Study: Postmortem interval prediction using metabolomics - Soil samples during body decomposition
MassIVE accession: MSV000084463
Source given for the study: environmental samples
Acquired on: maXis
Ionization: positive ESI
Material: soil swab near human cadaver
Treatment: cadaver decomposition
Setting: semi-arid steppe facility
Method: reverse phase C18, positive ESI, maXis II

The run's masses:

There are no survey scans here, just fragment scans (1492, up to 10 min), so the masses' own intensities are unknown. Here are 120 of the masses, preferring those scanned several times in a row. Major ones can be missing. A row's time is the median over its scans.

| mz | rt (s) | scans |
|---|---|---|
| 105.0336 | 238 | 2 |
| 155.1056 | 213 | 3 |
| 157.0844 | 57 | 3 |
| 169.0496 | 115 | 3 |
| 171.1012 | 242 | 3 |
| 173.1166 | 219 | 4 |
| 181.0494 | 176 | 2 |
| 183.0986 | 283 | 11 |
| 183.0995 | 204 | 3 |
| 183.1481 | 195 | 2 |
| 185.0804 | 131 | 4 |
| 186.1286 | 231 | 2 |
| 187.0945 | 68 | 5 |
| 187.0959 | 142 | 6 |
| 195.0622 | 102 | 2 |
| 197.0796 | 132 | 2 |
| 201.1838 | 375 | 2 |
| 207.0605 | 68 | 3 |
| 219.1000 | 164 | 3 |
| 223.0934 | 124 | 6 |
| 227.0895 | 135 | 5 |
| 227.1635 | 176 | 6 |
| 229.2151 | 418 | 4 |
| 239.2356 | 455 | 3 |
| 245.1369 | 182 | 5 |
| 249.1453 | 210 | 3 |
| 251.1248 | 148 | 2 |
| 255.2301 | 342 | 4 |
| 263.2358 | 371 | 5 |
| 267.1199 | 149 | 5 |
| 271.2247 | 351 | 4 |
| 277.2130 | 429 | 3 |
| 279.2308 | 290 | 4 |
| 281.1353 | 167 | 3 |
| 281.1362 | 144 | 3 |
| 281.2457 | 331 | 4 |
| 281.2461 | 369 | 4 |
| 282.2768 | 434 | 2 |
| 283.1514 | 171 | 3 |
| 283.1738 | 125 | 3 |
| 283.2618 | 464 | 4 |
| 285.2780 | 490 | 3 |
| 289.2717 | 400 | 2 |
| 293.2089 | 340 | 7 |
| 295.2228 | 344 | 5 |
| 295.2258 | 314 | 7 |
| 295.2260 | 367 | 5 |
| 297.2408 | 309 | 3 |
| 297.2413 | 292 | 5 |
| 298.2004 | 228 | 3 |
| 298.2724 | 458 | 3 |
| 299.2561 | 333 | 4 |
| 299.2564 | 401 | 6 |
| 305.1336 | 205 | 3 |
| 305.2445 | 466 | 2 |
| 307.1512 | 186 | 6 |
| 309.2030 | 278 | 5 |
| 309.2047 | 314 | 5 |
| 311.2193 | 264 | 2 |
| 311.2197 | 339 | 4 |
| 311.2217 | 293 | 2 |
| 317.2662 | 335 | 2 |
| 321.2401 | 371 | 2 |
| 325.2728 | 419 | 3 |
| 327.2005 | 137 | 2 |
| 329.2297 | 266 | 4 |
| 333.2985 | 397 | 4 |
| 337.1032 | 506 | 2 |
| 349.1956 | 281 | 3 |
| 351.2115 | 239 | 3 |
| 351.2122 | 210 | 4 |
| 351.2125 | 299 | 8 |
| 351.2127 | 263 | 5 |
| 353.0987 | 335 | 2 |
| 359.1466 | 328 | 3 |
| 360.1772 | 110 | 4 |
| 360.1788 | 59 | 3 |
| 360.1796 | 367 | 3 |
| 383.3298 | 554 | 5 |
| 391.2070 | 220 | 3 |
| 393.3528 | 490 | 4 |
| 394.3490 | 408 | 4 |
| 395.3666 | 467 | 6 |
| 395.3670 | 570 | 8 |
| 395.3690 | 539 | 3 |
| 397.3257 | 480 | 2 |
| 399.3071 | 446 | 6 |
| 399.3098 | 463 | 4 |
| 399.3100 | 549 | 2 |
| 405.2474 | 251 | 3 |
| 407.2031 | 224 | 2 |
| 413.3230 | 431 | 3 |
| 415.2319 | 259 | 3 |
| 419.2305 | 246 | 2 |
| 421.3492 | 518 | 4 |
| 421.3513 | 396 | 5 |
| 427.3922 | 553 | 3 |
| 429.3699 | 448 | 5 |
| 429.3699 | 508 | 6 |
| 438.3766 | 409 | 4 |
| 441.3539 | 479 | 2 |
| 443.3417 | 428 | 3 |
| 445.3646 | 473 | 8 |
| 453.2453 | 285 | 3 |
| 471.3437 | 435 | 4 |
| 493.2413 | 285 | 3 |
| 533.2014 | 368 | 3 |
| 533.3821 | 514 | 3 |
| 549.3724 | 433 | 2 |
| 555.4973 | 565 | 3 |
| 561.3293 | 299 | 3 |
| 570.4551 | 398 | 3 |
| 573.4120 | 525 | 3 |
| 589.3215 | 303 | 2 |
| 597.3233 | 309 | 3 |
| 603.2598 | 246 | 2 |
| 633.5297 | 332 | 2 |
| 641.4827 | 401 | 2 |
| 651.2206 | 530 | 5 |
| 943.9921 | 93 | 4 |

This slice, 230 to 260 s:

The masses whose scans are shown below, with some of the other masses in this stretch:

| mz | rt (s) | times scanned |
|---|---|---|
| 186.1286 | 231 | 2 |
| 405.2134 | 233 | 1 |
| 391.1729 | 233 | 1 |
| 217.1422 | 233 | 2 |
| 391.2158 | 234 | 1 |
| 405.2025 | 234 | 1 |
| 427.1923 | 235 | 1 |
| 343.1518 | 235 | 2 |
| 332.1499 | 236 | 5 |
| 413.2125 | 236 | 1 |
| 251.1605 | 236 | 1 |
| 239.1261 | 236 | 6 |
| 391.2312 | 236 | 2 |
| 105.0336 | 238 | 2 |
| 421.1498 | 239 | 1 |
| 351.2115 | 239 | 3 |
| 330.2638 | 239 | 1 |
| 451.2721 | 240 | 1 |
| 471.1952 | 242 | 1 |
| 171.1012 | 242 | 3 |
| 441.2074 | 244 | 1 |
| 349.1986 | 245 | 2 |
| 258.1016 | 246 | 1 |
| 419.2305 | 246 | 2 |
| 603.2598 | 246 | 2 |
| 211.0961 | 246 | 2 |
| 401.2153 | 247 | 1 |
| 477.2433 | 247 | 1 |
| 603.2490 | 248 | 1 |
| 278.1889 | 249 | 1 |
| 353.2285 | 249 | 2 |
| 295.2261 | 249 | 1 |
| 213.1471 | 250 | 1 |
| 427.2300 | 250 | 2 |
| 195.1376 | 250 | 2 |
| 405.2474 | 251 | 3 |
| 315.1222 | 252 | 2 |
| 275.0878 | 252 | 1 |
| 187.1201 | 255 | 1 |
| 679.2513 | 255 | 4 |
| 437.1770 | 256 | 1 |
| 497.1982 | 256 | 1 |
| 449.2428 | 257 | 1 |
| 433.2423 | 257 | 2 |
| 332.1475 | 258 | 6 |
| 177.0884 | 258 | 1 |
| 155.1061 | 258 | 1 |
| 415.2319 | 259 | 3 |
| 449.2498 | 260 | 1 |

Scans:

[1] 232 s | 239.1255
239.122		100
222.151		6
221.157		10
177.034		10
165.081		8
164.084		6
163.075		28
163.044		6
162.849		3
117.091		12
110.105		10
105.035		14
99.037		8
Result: Candidate ion formulas, none certain: C13H19O4+ 0.23. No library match.

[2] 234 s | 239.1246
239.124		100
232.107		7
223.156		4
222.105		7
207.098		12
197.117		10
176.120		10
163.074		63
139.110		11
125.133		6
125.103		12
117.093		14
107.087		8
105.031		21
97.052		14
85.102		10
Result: Mass differences fit CH4O to 207.098, C2H2O to 197.117. Low-mass fragments fit 125.133 C9H17+, 85.102 C6H13+. No formula scored well. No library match.

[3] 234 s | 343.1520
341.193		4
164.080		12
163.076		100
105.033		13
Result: Tentatively Di(propylene glycol) dibenzoate, CC(COCC(C)OC(=O)c1ccccc1)OC(=O)c1ccccc1 (C20H22O5, [M+H]+). This scan alone may not settle the call. Estimated probability 0.50.
Peaks: 163.076 C10H11O2+; 105.033 C7H5O+
Ranked candidates for C20H22O5 [M+H]+: 50% Di(propylene glycol) dibenzoate, CC(COCC(C)OC(=O)c1ccccc1)OC(=O)c1ccccc1; 6% 2-(2-benzoyloxypropoxy)propyl benzoate, CC(COC(=O)c1ccccc1)OCC(C)OC(=O)c1ccccc1; 5% 3-(3-benzoyloxypropoxy)propyl benzoate, O=C(OCCCOCCCOC(=O)c1ccccc1)c1ccccc1; 39% other

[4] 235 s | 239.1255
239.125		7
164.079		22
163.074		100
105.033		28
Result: C13H19O4+; most likely C13H18O4 as [M+H]+. No structure assigned. Estimated probability 0.93. Likely class: Benzene and substituted derivatives. This scan alone may not settle the call.
Peaks: 163.074 C10H11O2+ loss of C3H8O2; 105.033 C7H5O+
Ranked candidates for C13H18O4 [M+H]+: 17% 1-(2-hydroxypropoxy)propan-2-yl benzoate, CC(O)COCC(C)OC(=O)c1ccccc1; 8% 1-(1-hydroxypropan-2-yloxy)propan-2-yl benzoate, CC(CO)OCC(C)OC(=O)c1ccccc1; 8% 2-(2-hydroxypropoxy)propyl benzoate, CC(O)COC(C)COC(=O)c1ccccc1; 5% 3-(3-hydroxypropoxy)propyl benzoate, O=C(OCCCOCCCO)c1ccccc1; 4% 2-(1-hydroxypropan-2-yloxy)propyl benzoate, CC(CO)OC(C)COC(=O)c1ccccc1; 58% other

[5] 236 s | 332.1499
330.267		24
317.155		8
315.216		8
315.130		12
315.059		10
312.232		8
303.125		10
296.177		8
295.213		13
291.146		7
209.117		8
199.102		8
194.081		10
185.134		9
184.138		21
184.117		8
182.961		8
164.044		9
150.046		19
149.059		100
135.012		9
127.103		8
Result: Likely Diethylene glycol dibenzoate, O=C(OCCOCCOC(=O)c1ccccc1)c1ccccc1 (C18H18O5, [M+NH4]+). This scan alone may not settle the call. Estimated probability 0.73.
Peaks: 303.125 C17H19O5+ loss of CH3N; 209.117 C12H17O3+; 194.081 C10H12NO3+; 185.134 C14H17+; 149.059 C9H9O2+ (piece *CCOC(=O)c1ccccc1)
Ranked candidates for C18H18O5 [M+NH4]+: 73% Diethylene glycol dibenzoate, O=C(OCCOCCOC(=O)c1ccccc1)c1ccccc1; 27% other

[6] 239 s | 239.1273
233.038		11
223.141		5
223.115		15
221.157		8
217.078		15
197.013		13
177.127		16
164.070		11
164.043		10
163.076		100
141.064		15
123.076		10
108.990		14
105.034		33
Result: C13H19O4+; most likely C13H18O4 as [M+H]+. No structure assigned. Estimated probability 0.93. Likely class: Benzene and substituted derivatives. This scan alone may not settle the call.
Peaks: 177.127 C12H17O+ loss of CH2O3; 163.076 C10H11O2+ loss of C3H8O2; 105.034 C7H5O+

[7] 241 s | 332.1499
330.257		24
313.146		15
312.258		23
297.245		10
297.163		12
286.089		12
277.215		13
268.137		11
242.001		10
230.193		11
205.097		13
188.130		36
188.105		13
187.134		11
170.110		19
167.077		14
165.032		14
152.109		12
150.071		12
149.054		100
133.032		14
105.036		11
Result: Ion formula probably C18H22NO5+. This scan alone may not settle the call. Some main peaks are unassigned, so the spectrum may be mixed.

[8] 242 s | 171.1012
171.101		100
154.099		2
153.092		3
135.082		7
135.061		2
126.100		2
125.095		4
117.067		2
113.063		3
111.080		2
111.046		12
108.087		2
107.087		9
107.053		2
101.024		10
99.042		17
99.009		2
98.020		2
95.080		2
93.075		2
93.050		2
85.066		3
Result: C9H15O3+; most likely C9H14O3 as [M+H]+. No structure assigned. Estimated probability 0.91.
Peaks: 171.101 C9H15O3+ (precursor); 153.092 C9H13O2+ loss of H2O; 135.082 C9H11O+ loss of 2 H2O; 125.095 C8H13O+ loss of CH2O2; 111.080 C7H11O+ loss of C2H4O2; 107.087 C8H11+ loss of CH2O2 + H2O; 101.024 C4H5O3+ loss of C5H10; 99.042 C5H7O2+ loss of C4H8O; 99.009 C4H3O3+ loss of C5H12; 85.066 C5H9O+ loss of C4H6O2

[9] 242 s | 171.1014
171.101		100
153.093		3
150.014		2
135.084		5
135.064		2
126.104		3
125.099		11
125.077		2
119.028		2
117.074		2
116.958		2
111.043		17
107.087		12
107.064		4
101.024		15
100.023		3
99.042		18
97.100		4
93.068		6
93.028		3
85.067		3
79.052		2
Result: C9H15O3+; most likely C9H14O3 as [M+H]+. No structure assigned. Estimated probability 0.92.
Peaks: 171.101 C9H15O3+ (precursor); 153.093 C9H13O2+ loss of H2O; 111.043 C6H7O2+ loss of C3H8O; 107.087 C8H11+ loss of CH2O2 + H2O; 101.024 C4H5O3+ loss of C5H10; 99.042 C5H7O2+ loss of C4H8O; 97.100 C7H13+ loss of C2H2O3; 93.068 C7H9+ loss of C2H6O3

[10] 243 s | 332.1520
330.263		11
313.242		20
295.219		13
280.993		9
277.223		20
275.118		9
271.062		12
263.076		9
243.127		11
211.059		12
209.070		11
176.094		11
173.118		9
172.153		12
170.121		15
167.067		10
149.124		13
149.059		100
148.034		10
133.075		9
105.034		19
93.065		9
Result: Likely Diethylene glycol dibenzoate, O=C(OCCOCCOC(=O)c1ccccc1)c1ccccc1 (C18H18O5, [M+NH4]+). Estimated probability 0.80. Likely class: Benzene and substituted derivatives. This scan alone may not settle the call.
Peaks: 211.059 C10H11O5+; 176.094 C7H14NO4+; 173.118 C9H17O3+; 149.059 C9H9O2+ (piece *CCOC(=O)c1ccccc1); 105.034 C7H5O+ benzoyl
Ranked candidates for C18H18O5 [M+NH4]+: 80% Diethylene glycol dibenzoate, O=C(OCCOCCOC(=O)c1ccccc1)c1ccccc1; 20% other

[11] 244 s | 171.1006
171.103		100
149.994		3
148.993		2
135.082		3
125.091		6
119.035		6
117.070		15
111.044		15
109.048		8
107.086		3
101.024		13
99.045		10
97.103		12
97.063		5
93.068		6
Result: Ion formula C9H15O3+; adduct and structure open. Estimated probability 0.95.
Peaks: 171.103 C9H15O3+ (precursor); 135.082 C9H11O+ loss of 2 H2O; 117.070 C9H9+ loss of 3 H2O; 111.044 C6H7O2+ loss of C3H8O; 107.086 C8H11+ loss of CH2O2 + H2O; 101.024 C4H5O3+ loss of C5H10; 99.045 C5H7O2+ loss of C4H8O
Ranked candidates for C9H14O3 [M+H]+: 6% Aspilactonol A, CC(O)CCC1=CC(C)OC1=O; 3% 5-methyl-3-(2-oxobutyl)-dihydrofuran-2-one, CCC(=O)CC1CC(C)OC1=O; 3% 5-ethyl-3-propanoyloxolan-2-one, CCC(=O)C1CC(CC)OC1=O; 88% other

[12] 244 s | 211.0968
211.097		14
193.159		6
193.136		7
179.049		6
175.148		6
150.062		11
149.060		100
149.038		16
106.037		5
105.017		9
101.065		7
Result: Likely 2-(2-Hydroxyethoxy)ethyl benzoate, O=C(OCCOCCO)c1ccccc1 (C11H14O4, [M+H]+). Estimated probability 0.76. Likely class: Benzene and substituted derivatives. This scan alone may not settle the call.
Peaks: 211.097 C11H15O4+ (precursor); 149.060 C9H9O2+ (piece *CCOC(=O)c1ccccc1); 105.017 C3H5O4+
Ranked candidates for C11H14O4 [M+H]+: 76% 2-(2-Hydroxyethoxy)ethyl benzoate, O=C(OCCOCCO)c1ccccc1; 24% other

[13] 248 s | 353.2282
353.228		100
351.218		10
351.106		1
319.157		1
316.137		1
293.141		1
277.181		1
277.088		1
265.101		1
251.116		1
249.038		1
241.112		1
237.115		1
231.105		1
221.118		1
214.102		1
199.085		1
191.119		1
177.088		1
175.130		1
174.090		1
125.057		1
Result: Ion formula probably C18H34NaO5+. The call may need more than this one scan.

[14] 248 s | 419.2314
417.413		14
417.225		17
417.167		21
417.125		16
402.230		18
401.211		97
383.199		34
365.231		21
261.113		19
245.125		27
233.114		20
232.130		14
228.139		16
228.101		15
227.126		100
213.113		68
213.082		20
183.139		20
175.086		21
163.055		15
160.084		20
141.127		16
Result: Ion formula probably C20H35O9+. This scan alone may not settle the call. Some main peaks are unassigned, so the spectrum may be mixed.

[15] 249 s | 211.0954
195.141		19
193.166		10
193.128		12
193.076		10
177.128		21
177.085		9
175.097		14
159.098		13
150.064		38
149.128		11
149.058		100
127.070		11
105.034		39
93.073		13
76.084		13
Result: Ion formula C11H15O4+; adduct and structure open. This scan alone may not settle the call.

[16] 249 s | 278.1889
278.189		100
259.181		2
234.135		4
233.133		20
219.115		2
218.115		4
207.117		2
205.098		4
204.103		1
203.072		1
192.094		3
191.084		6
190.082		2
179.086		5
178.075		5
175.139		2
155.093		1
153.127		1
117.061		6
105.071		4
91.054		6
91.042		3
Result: Ion formula C20H24N+; adduct and structure open. Estimated probability 0.99.
Peaks: 278.189 C20H24N+ (precursor); 233.133 C18H17+ loss of C2H7N; 219.115 C17H15+ loss of C3H9N; 207.117 C16H15+ loss of C4H9N; 191.084 C15H11+ loss of C5H13N; 179.086 C14H11+ loss of C6H13N; 105.071 C8H9+; 91.054 C7H7+

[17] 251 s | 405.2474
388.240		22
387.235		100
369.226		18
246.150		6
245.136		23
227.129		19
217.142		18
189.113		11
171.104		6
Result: Ion formula probably C20H37O8+.
Peaks: 387.235 C20H35O7+ loss of H2O; 369.226 C20H33O6+ loss of 2 H2O; 245.136 C12H21O5+; 227.129 C12H19O4+; 217.142 C11H21O4+; 189.113 C9H17O4+

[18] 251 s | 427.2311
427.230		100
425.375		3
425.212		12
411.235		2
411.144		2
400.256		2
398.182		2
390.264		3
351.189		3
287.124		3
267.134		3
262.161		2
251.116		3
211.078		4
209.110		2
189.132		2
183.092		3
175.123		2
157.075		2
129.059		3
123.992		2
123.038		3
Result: Ion formula C20H36NaO8+; adduct and structure open. Another ion of the same compound would help confirm this.

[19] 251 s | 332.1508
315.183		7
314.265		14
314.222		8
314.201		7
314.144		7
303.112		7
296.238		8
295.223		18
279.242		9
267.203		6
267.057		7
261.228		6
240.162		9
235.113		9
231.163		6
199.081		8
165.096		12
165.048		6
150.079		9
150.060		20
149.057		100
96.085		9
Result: Ion formula probably C18H22NO5+. This scan alone may not settle the call. Some main peaks are unassigned, so the spectrum may be mixed.

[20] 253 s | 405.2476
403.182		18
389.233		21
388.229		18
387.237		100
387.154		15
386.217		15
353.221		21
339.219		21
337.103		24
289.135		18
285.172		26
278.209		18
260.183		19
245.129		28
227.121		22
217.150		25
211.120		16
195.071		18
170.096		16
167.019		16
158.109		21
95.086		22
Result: Ion formula C20H37O8+; adduct and structure open. This scan alone may not settle the call.

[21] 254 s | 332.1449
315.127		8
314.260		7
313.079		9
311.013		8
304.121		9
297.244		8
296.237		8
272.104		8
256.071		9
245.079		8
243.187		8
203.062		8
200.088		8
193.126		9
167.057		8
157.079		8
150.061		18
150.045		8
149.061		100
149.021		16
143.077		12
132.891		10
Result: Ion formula probably C18H22NO5+. This scan alone may not settle the call. Estimated probability 0.85.
Peaks: 304.121 C16H18NO5+ loss of C2H4; 245.079 C14H13O4+ loss of C4H9NO; 149.061 C9H9O2+
Ranked candidates for C18H18O5 [M+NH4]+: 29% Diethylene glycol dibenzoate, O=C(OCCOCCOC(=O)c1ccccc1)c1ccccc1; 71% other

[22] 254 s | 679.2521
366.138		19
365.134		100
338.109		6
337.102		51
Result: Candidate ion formulas, none certain: C33H43O15+ 0.13. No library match.

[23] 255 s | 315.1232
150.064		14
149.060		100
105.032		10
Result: Likely Diethylene glycol dibenzoate, O=C(OCCOCCOC(=O)c1ccccc1)c1ccccc1 (C18H18O5, [M+H]+). Estimated probability 0.87.
Peaks: 149.060 C9H9O2+ (piece *CCOC(=O)c1ccccc1)
Ranked candidates for C18H18O5 [M+H]+: 87% Diethylene glycol dibenzoate, O=C(OCCOCCOC(=O)c1ccccc1)c1ccccc1; 13% other

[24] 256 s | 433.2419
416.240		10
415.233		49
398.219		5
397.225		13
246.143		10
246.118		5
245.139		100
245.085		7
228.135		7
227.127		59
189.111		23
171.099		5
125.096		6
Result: Ion formula probably C21H37O9+.
Peaks: 415.233 C21H35O8+ loss of H2O; 397.225 C21H33O7+ loss of 2 H2O; 245.139 C12H21O5+; 245.085 C7H17O9+; 227.127 C12H19O4+; 189.111 C9H17O4+; 125.096 C8H13O+

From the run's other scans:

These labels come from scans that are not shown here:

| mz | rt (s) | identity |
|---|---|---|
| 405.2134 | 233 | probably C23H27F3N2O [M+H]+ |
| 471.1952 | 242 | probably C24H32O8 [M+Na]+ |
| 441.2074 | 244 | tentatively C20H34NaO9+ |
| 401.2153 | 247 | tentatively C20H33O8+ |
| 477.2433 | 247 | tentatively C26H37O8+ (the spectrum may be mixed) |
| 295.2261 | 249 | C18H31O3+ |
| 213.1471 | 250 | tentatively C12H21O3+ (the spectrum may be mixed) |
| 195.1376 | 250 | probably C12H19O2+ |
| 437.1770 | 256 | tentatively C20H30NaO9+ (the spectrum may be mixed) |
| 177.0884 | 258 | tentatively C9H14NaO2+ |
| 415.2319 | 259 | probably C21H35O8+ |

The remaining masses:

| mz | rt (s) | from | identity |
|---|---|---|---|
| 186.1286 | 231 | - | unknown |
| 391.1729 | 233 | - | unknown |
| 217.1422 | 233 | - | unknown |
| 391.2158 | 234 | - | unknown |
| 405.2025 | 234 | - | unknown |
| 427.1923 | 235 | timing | probably [M+Na]+ of the molecule that gives 405.2134 (C23H27F3N2O) |
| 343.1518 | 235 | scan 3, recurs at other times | tentatively Di(propylene glycol) dibenzoate, C20H22O5 [M+H]+, usually a lab contaminant (perhaps background, or a peak's tail) |
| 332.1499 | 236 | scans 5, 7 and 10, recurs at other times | likely Diethylene glycol dibenzoate, C18H18O5 [M+NH4]+, usually a lab contaminant (perhaps background, or a peak's tail) |
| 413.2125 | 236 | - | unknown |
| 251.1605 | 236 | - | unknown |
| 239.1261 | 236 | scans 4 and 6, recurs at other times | probably C13H18O4 [M+H]+ (perhaps background, or a peak's tail) |
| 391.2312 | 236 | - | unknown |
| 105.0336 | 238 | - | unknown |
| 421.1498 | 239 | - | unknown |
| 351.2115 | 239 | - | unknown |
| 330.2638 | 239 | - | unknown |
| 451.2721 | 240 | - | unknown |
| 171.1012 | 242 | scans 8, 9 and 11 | probably C9H14O3 [M+H]+ |
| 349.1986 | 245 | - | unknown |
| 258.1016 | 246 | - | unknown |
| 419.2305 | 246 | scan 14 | tentatively C20H35O9+ (the spectrum may be mixed) |
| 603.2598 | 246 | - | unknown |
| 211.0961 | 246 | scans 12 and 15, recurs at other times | likely 2-(2-Hydroxyethoxy)ethyl benzoate, C11H14O4 [M+H]+, usually a lab contaminant (perhaps background, or a peak's tail) |
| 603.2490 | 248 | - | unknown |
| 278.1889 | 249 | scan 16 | C20H24N+ |
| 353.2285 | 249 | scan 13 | tentatively C18H34NaO5+ |
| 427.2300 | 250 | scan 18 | probably C20H36NaO8+ |
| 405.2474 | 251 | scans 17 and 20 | tentatively C20H37O8+ |
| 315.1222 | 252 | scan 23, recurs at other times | likely Diethylene glycol dibenzoate, C18H18O5 [M+H]+, usually a lab contaminant (perhaps background, or a peak's tail) |
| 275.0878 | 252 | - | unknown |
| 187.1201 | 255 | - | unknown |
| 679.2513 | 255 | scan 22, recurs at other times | unknown (perhaps background, or a peak's tail) |
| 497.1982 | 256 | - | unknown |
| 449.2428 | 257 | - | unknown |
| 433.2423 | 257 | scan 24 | tentatively C21H37O9+ |
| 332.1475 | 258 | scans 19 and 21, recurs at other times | tentatively C18H22NO5+ (the spectrum may be mixed) (perhaps background, or a peak's tail) |
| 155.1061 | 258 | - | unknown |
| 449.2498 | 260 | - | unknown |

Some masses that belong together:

- At 233 s, 2 masses probably come from one molecule, C23H27F3N2O: 405.2134 [M+H]+ and 427.1923 [M+Na]+.